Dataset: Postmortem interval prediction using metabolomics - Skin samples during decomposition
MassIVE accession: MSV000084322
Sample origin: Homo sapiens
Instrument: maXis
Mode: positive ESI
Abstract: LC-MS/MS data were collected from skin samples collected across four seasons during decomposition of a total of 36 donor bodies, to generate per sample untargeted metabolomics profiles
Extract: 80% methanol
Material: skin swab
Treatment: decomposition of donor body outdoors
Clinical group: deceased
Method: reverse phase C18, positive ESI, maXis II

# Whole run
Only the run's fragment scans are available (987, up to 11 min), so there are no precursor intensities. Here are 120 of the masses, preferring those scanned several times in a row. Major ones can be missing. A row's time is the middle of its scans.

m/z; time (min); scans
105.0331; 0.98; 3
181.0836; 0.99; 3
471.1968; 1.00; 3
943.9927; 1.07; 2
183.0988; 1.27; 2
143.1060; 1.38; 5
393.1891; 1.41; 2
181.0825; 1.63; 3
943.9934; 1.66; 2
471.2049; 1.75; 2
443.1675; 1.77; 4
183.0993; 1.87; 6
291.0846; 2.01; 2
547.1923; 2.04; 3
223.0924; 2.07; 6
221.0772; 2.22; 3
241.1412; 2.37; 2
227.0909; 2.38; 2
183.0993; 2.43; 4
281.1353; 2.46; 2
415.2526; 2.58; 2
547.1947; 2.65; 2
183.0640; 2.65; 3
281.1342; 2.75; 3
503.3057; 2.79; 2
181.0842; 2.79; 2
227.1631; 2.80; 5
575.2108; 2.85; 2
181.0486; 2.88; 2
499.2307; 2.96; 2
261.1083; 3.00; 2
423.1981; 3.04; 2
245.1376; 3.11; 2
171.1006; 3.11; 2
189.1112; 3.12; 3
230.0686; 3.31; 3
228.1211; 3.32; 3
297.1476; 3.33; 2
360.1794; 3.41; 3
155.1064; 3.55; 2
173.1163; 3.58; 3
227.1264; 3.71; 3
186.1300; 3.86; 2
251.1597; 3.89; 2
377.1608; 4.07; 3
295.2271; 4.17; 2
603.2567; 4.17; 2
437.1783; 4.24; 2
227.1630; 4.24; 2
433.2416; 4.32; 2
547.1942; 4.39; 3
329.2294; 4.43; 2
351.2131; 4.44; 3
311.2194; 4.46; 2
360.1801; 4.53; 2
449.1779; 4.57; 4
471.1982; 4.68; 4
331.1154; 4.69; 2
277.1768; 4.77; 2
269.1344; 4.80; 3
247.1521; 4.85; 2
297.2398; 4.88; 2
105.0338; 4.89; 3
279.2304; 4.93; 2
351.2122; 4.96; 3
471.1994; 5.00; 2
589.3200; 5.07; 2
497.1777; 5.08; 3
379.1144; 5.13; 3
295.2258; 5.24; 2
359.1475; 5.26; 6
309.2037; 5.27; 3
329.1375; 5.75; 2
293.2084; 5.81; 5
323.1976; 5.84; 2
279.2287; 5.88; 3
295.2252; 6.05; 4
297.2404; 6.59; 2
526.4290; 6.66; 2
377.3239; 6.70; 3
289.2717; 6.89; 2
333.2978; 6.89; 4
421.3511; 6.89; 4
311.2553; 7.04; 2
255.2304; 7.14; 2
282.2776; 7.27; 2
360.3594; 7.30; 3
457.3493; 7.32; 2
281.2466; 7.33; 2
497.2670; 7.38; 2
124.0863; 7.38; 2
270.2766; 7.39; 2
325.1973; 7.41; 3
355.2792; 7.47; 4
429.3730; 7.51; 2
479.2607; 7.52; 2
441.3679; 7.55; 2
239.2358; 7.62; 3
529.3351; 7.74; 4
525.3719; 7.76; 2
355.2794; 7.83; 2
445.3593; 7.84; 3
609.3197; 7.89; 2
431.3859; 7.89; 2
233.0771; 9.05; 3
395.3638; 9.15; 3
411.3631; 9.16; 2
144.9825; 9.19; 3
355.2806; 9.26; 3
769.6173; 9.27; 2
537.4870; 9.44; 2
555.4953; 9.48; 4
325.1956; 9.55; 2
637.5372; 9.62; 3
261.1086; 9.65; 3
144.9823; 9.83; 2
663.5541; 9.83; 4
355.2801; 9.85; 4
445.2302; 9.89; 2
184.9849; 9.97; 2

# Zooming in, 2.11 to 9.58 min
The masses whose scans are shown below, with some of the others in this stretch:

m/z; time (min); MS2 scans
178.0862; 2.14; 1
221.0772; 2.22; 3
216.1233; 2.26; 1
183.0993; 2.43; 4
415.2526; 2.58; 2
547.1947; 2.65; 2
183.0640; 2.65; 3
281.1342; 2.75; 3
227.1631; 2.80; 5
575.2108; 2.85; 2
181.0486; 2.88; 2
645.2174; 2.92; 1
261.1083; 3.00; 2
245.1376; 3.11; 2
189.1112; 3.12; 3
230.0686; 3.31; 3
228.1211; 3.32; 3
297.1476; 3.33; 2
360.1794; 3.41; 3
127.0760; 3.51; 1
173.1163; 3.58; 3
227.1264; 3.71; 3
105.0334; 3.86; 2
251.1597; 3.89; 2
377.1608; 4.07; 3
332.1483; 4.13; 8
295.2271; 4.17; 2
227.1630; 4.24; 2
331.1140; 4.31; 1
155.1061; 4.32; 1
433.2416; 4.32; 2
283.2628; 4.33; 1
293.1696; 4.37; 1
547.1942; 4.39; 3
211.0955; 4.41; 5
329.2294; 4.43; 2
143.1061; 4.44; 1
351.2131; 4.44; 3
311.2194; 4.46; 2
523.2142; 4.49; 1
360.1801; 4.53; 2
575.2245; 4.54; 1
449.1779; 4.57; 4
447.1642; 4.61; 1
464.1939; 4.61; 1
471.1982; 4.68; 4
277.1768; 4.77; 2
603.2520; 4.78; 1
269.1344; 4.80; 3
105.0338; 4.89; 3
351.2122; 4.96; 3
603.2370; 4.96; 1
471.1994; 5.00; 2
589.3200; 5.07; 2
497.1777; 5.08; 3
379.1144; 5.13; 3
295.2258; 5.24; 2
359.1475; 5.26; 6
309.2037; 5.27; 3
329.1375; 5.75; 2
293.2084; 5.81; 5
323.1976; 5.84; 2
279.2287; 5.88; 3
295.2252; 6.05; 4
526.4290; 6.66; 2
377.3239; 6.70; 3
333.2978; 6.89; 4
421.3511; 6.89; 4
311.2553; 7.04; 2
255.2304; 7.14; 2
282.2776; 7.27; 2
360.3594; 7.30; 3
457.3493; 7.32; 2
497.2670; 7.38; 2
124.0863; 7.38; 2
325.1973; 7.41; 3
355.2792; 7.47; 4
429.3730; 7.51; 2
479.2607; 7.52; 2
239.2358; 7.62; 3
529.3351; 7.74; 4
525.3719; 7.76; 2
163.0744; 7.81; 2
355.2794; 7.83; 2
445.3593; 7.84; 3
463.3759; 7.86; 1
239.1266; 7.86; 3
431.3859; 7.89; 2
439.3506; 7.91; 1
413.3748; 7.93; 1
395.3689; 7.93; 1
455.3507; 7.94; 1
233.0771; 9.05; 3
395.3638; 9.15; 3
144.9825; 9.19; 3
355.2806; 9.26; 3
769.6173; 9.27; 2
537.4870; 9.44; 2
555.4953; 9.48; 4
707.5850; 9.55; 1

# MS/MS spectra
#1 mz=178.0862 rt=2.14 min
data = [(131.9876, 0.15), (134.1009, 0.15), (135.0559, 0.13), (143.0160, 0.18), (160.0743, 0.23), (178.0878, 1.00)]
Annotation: C10H12NO2+; most likely C10H11NO2 as [M+H]+. No structure assigned.

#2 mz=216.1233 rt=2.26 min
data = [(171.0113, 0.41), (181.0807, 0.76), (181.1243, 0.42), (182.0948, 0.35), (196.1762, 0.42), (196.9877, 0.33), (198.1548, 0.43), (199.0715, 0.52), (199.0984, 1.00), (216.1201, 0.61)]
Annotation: Best ion formula, uncertain: C10H18NO4+. This scan alone may not settle the call.

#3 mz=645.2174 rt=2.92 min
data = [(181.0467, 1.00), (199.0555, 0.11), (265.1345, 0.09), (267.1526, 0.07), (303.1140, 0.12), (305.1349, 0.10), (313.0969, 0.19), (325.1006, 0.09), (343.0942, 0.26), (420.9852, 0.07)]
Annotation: Best ion formula, uncertain: C32H37O14+. This scan alone may not settle the call. Much of the strong signal is not assigned to this ion.

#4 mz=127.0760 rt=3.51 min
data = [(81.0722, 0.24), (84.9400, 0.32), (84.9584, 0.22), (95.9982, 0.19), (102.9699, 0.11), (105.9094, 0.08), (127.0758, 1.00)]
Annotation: Best ion formula, uncertain: C7H11O2+. This spectrum alone may not be enough to confirm it.

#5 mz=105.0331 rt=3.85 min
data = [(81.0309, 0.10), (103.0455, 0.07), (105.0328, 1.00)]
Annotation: Best ion formula, uncertain: C7H5O+. Possibly formed in the source.

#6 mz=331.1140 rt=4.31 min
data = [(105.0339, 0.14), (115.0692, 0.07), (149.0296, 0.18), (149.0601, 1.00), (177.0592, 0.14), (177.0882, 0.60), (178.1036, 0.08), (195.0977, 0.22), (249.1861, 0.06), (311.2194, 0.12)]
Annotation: Best ion formula, uncertain: C18H19O6+. This scan alone may not settle the call.

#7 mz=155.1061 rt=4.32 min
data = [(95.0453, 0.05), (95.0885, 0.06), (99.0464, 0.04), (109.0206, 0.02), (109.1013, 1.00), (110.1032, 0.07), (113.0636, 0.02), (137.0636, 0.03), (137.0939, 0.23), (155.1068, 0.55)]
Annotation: C9H15O2+; most likely C9H14O2 as [M+H]+. No structure assigned. This scan alone may not settle the call.
Peaks:
- 155.1068 C9H15O2+ (precursor)
- 109.1013 C8H13+ loss of CH2O2
Structure candidates for C9H14O2 [M+H]+, most likely first:
- 4-methyl-2-propan-2-yl-2,3-dihydropyran-6-one, CC1=CC(=O)OC(C(C)C)C1: 0.34
- 2-nonen-4-olide, CCCCCC1C=CC(=O)O1: 0.14
- 2-butan-2-yl-2,3-dihydropyran-6-one, CCC(C)C1CC=CC(=O)O1: 0.03
- 2-butyl-3-methyl-2H-furan-5-one, CCCCC1OC(=O)C=C1C: 0.03
- 2-(3-methylcyclohexen-1-yl)acetic acid, CC1C=C(CC(=O)O)CCC1: 0.03
- something else: 0.43

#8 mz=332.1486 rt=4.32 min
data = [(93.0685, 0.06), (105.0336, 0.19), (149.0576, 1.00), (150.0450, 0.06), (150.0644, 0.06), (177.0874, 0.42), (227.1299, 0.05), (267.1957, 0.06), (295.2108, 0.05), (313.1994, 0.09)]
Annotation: The ion is C18H22NO5+. This scan alone may not settle the call. Much of the strong signal is not assigned to this ion.

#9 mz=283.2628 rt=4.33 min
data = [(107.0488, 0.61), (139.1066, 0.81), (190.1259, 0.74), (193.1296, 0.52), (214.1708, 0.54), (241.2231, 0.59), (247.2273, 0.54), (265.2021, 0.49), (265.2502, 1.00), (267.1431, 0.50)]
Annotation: Best ion formula, uncertain: C18H35O2+. Much of the strong signal is not assigned to this ion.

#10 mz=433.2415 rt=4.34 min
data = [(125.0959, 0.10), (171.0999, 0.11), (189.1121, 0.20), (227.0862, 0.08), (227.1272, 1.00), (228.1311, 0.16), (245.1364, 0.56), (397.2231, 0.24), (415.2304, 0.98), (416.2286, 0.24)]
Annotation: Best ion formula, uncertain: C21H37O9+.
Peaks:
- 415.2304 C21H35O8+ loss of H2O
- 397.2231 C21H33O7+ loss of 2 H2O
- 245.1364 C12H21O5+
- 227.1272 C12H19O4+
- 227.0862 C18H11+
- 189.1121 C9H17O4+
- 171.0999 C9H15O3+
- 125.0959 C8H13O+

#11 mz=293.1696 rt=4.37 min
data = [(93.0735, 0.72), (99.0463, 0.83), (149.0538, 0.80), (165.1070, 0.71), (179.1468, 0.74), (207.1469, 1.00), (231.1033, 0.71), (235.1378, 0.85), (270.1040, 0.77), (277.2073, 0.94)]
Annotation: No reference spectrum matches. No formula scored well.

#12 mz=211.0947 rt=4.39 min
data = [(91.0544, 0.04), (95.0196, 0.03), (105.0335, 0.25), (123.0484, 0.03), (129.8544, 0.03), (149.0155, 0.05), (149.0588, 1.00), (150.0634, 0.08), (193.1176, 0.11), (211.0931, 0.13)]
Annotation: Likely 2-(2-Hydroxyethoxy)ethyl benzoate, O=C(OCCOCCO)c1ccccc1 (C11H14O4, [M+H]+). Likely class: Benzene and substituted derivatives. This scan alone may not settle the call.
Peaks:
- 149.0588 C9H9O2+ (piece *CCOC(=O)c1ccccc1)
- 105.0335 C7H5O+ benzoyl
Structure candidates for C11H14O4 [M+H]+, most likely first:
- 2-(2-Hydroxyethoxy)ethyl benzoate, O=C(OCCOCCO)c1ccccc1: 0.77
- something else: 0.23

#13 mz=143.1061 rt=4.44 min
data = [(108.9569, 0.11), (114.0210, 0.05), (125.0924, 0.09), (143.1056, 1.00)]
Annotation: C8H15O2+; most likely C8H14O2 as [M+H]+. No structure assigned.

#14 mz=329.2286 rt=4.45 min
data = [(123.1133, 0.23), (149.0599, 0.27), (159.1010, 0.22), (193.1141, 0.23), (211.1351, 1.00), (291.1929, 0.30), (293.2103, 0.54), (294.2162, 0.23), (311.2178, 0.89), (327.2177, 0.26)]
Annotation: The ion is C18H33O5+. This scan alone may not settle the call. Much of the strong signal is not assigned to this ion.

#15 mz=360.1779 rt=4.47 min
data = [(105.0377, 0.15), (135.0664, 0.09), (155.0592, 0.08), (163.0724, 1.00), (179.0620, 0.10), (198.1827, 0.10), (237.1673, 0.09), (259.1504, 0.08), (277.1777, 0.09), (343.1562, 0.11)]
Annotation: The ion is C20H26NO5+. This scan alone may not settle the call. Much of the strong signal is not assigned to this ion.

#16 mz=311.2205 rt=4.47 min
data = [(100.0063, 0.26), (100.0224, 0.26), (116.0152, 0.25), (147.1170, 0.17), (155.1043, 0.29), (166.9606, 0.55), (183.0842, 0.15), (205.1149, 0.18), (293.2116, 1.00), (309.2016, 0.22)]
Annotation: The ion is C18H31O4+. This scan alone may not settle the call. Much of the strong signal is not assigned to this ion.

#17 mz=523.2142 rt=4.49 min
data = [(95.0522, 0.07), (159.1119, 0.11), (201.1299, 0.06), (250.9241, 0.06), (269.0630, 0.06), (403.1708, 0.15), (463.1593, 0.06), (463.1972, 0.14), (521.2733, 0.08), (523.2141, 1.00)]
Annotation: Best ion formula, uncertain: C24H36NaO11+.
Peaks:
- 523.2141 C24H36NaO11+ (precursor)
- 463.1593 C21H28NaO10+ loss of C3H8O

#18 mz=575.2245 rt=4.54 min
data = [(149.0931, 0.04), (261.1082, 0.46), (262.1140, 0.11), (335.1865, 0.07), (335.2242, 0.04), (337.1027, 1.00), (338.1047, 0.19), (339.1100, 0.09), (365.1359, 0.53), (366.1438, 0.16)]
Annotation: C31H36NaO9+; most likely C31H36O9 as [M+Na]+. No structure assigned.
Peaks:
- 337.1027 C18H18NaO5+
- 261.1082 C13H18NaO4+

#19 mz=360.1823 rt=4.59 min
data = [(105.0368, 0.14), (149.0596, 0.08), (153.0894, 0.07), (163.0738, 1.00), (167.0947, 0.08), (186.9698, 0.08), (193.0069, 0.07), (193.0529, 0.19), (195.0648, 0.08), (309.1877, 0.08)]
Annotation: [M+NH4]+ of C20H22O5; probably Di(propylene glycol) dibenzoate, CC(COCC(C)OC(=O)c1ccccc1)OC(=O)c1ccccc1 or a near isomer. Likely class: Benzene and substituted derivatives. This scan alone may not settle the call.
Peaks:
- 195.0648 C10H11O4+
- 163.0738 C10H11O2+
- 153.0894 C9H13O2+
- 149.0596 C9H9O2+
Structure candidates for C20H22O5 [M+NH4]+, most likely first:
- Di(propylene glycol) dibenzoate, CC(COCC(C)OC(=O)c1ccccc1)OC(=O)c1ccccc1: 0.42
- 2-(2-benzoyloxypropoxy)propyl benzoate, CC(COC(=O)c1ccccc1)OCC(C)OC(=O)c1ccccc1: 0.17
- 2-(1-benzoyloxypropan-2-yloxy)propyl benzoate, CC(COC(=O)c1ccccc1)OC(C)COC(=O)c1ccccc1: 0.09
- 3-(3-benzoyloxypropoxy)propyl benzoate, O=C(OCCCOCCCOC(=O)c1ccccc1)c1ccccc1: 0.07
- something else: 0.25

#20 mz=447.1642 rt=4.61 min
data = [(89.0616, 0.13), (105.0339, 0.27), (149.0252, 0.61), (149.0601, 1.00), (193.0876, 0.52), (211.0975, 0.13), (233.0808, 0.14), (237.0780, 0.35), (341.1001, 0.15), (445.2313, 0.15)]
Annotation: C23H27O9+; most likely C23H26O9 as [M+H]+. No structure assigned. Likely class: Benzene and substituted derivatives.
Peaks:
- 341.1001 C19H17O6+
- 237.0780 C12H13O5+
- 233.0808 C13H13O4+
- 211.0975 C11H15O4+
- 193.0876 C11H13O3+
- 149.0601 C9H9O2+
- 149.0252 C8H5O3+
- 105.0339 C7H5O+
Structure candidates for C23H26O9 [M+H]+, most likely first:
- O=C(OCCOCCOC(=O)c1ccccc1C(=O)OCCOCCO)c1ccccc1 (in silico): 0.22
- something else: 0.78

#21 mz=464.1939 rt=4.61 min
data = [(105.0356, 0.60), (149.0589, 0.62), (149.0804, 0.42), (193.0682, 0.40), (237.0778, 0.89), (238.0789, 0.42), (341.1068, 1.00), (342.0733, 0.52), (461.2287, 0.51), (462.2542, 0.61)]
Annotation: Appears at about the same time as scan 20, and the two masses fit one molecule, C23H26O9, as [M+H]+ there and [M+NH4]+ here. That would make the ion C23H30NO9+.

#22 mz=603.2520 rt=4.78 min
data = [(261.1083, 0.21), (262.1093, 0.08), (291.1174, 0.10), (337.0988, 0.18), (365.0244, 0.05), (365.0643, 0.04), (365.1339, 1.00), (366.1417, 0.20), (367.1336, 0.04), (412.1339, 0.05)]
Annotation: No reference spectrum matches. Candidate ion formulas, none certain: C28H40N2NaO11+ 0.11.

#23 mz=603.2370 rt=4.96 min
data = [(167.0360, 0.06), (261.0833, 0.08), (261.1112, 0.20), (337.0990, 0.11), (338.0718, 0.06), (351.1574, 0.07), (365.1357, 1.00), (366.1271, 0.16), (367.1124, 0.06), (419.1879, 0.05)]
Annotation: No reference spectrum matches. Candidate ion formulas, none certain: C26H39N2O14+ 0.10.

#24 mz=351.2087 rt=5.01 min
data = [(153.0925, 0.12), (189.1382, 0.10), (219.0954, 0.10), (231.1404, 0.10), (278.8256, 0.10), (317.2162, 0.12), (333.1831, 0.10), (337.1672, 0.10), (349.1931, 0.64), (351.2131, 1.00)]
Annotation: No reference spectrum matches. Candidate ion formulas, none certain: C19H31N2O2S+ 0.12.

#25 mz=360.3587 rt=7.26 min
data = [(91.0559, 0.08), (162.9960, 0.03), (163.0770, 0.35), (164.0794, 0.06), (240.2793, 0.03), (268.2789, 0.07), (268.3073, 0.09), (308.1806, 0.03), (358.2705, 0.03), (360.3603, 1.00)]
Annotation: The ion is C25H46N+. This scan alone may not settle the call.

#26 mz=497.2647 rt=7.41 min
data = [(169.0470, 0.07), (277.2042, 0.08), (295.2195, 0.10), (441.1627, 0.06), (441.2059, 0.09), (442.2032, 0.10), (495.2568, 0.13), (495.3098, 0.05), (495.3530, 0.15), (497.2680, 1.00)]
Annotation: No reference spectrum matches. No formula scored well. Mass differences fit C4H8 to 441.2059.

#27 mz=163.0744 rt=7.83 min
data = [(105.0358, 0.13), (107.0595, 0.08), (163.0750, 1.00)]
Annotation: The ion is C10H11O2+. This scan alone may not settle the call.

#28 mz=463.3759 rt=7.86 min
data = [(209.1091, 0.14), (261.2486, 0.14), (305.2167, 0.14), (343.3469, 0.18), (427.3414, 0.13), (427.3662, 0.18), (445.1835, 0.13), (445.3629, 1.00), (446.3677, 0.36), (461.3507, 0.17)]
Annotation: Best ion formula, uncertain: C29H51O4+. This scan alone may not settle the call. Much of the strong signal is not assigned to this ion.

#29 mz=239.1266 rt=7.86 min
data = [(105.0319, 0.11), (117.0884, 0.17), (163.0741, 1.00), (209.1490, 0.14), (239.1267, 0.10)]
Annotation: C13H19O4+; most likely C13H18O4 as [M+H]+. No structure assigned. Likely class: Benzene and substituted derivatives. This scan alone may not settle the call.
Peaks:
- 239.1267 C13H19O4+ (precursor)
- 163.0741 C10H11O2+ loss of C3H8O2
- 105.0319 C7H5O+

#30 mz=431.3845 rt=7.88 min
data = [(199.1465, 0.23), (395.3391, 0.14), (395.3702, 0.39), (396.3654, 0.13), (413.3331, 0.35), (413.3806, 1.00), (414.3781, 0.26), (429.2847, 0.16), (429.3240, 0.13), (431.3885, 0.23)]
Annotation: Best ion formula, uncertain: C29H51O2+. This scan alone may not settle the call.
Peaks:
- 431.3885 C29H51O2+ (precursor)
- 413.3806 C29H49O+ loss of H2O
- 395.3702 C29H47+ loss of 2 H2O
- 199.1465 C15H19+

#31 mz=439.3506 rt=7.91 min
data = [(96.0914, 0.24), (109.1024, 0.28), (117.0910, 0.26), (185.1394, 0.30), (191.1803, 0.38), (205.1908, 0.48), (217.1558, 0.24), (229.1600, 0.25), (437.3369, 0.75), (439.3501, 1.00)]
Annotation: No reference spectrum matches. Candidate ion formulas, none certain: C25H47N2O4+ 0.20. Low-mass fragments fit 109.1024 C8H13+.

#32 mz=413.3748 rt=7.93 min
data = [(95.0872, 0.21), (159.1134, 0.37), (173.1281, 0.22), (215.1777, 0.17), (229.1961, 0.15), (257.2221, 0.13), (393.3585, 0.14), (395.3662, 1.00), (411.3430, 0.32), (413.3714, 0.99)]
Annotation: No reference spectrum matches. No formula scored well. Mass differences fit H2O to 395.3662. Low-mass fragments fit 95.0872 C7H11+.

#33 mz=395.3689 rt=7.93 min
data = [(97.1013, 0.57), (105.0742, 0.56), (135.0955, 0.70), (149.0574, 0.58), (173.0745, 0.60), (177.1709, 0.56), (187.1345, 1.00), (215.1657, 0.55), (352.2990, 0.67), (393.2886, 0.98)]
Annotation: Best ion formula, uncertain: C29H47+. This scan alone may not settle the call. Much of the strong signal is not assigned to this ion.

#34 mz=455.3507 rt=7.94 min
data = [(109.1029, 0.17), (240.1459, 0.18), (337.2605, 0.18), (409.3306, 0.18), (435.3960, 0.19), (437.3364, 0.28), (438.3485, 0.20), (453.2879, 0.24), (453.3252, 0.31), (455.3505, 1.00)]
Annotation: Best ion formula, uncertain: C30H47O3+. This scan alone may not settle the call. Much of the strong signal is not assigned to this ion.

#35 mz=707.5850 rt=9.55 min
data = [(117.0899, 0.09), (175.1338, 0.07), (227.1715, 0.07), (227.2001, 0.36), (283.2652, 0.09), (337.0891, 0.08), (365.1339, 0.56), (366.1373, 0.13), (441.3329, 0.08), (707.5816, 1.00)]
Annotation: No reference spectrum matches. No formula scored well.

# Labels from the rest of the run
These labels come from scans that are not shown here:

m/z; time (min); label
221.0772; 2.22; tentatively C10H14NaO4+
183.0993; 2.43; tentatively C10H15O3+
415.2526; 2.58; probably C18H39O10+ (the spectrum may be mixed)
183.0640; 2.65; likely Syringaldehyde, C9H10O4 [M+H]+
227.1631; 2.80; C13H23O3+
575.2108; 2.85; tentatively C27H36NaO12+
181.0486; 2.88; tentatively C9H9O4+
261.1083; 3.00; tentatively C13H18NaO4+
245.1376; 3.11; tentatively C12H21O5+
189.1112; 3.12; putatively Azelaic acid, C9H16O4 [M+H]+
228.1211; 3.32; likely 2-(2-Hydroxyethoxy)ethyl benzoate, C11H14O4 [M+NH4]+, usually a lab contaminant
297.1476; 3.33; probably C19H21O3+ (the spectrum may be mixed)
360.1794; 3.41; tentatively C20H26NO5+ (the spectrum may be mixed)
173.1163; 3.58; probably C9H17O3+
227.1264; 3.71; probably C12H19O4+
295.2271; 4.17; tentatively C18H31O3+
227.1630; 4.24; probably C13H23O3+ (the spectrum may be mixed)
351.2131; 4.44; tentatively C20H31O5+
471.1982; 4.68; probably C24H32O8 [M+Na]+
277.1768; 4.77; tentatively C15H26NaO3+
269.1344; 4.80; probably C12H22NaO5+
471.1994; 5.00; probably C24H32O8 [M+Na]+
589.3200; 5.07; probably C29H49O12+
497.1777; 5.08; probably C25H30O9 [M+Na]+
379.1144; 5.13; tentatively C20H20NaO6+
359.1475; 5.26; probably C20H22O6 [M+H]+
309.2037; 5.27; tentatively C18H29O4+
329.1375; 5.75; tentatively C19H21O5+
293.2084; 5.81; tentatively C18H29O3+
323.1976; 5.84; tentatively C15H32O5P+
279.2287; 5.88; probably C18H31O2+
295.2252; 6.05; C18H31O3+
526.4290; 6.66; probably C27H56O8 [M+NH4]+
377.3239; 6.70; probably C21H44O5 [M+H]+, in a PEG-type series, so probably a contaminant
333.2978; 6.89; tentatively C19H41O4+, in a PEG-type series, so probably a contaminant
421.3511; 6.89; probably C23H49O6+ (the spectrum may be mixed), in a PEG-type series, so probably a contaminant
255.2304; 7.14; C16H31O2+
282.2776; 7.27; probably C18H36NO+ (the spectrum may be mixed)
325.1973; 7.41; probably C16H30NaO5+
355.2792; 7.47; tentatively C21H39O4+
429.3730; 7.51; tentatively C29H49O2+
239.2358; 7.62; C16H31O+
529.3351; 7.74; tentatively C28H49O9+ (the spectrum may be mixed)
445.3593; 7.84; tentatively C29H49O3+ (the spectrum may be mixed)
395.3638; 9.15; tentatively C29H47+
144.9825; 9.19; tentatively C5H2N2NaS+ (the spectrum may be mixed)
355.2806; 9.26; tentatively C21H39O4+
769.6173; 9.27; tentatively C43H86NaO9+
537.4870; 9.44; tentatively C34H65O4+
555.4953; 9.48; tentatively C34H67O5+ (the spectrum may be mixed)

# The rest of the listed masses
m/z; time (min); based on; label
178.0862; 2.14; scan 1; probably C10H11NO2 [M+H]+
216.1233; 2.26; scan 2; tentatively C10H18NO4+
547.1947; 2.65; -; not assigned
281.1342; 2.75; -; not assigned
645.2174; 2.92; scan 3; tentatively C32H37O14+ (the spectrum may be mixed)
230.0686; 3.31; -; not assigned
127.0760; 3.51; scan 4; tentatively C7H11O2+
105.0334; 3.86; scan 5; tentatively C7H5O+
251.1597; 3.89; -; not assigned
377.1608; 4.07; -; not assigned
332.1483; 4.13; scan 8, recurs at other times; probably C18H22NO5+ (the spectrum may be mixed) (perhaps background, or a peak's tail)
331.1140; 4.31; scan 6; tentatively C18H19O6+
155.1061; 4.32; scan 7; probably C9H14O2 [M+H]+
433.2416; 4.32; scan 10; tentatively C21H37O9+
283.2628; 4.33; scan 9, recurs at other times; tentatively C18H35O2+ (the spectrum may be mixed) (perhaps background, or a peak's tail)
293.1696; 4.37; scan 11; not assigned
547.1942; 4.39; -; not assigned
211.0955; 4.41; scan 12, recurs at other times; likely 2-(2-Hydroxyethoxy)ethyl benzoate, C11H14O4 [M+H]+, usually a lab contaminant (perhaps background, or a peak's tail)
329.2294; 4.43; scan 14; probably C18H33O5+ (the spectrum may be mixed)
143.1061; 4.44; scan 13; probably C8H14O2 [M+H]+
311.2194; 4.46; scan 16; probably C18H31O4+ (the spectrum may be mixed)
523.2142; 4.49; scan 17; tentatively C24H36NaO11+
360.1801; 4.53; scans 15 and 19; likely Di(propylene glycol) dibenzoate or an isomer, C20H22O5 [M+NH4]+, usually a lab contaminant
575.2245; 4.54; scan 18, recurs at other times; probably C31H36O9 [M+Na]+ (perhaps background, or a peak's tail)
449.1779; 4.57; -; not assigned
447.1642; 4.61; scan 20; probably C23H26O9 [M+H]+
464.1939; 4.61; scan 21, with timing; probably [M+NH4]+ of the molecule that gives 447.1642 (C23H26O9)
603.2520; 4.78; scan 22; not assigned
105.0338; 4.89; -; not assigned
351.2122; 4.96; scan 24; not assigned
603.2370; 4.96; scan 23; not assigned
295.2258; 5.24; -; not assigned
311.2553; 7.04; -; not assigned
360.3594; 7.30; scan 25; probably C25H46N+
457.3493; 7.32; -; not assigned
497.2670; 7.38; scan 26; not assigned
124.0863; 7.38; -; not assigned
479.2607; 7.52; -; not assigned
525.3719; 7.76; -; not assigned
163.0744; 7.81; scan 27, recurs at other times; probably C10H11O2+ (perhaps background, or a peak's tail)
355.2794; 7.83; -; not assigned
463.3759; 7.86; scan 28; tentatively C29H51O4+ (the spectrum may be mixed)
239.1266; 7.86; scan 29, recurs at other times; probably C13H18O4 [M+H]+ (perhaps background, or a peak's tail)
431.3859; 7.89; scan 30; tentatively C29H51O2+
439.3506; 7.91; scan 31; not assigned
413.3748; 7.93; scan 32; not assigned
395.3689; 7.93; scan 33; tentatively C29H47+ (the spectrum may be mixed)
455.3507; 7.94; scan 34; tentatively C30H47O3+ (the spectrum may be mixed)
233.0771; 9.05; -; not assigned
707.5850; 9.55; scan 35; not assigned

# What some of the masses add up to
- At 4.61 min, 2 masses probably come from one molecule, C23H26O9: 447.1642 [M+H]+ and 464.1939 [M+NH4]+.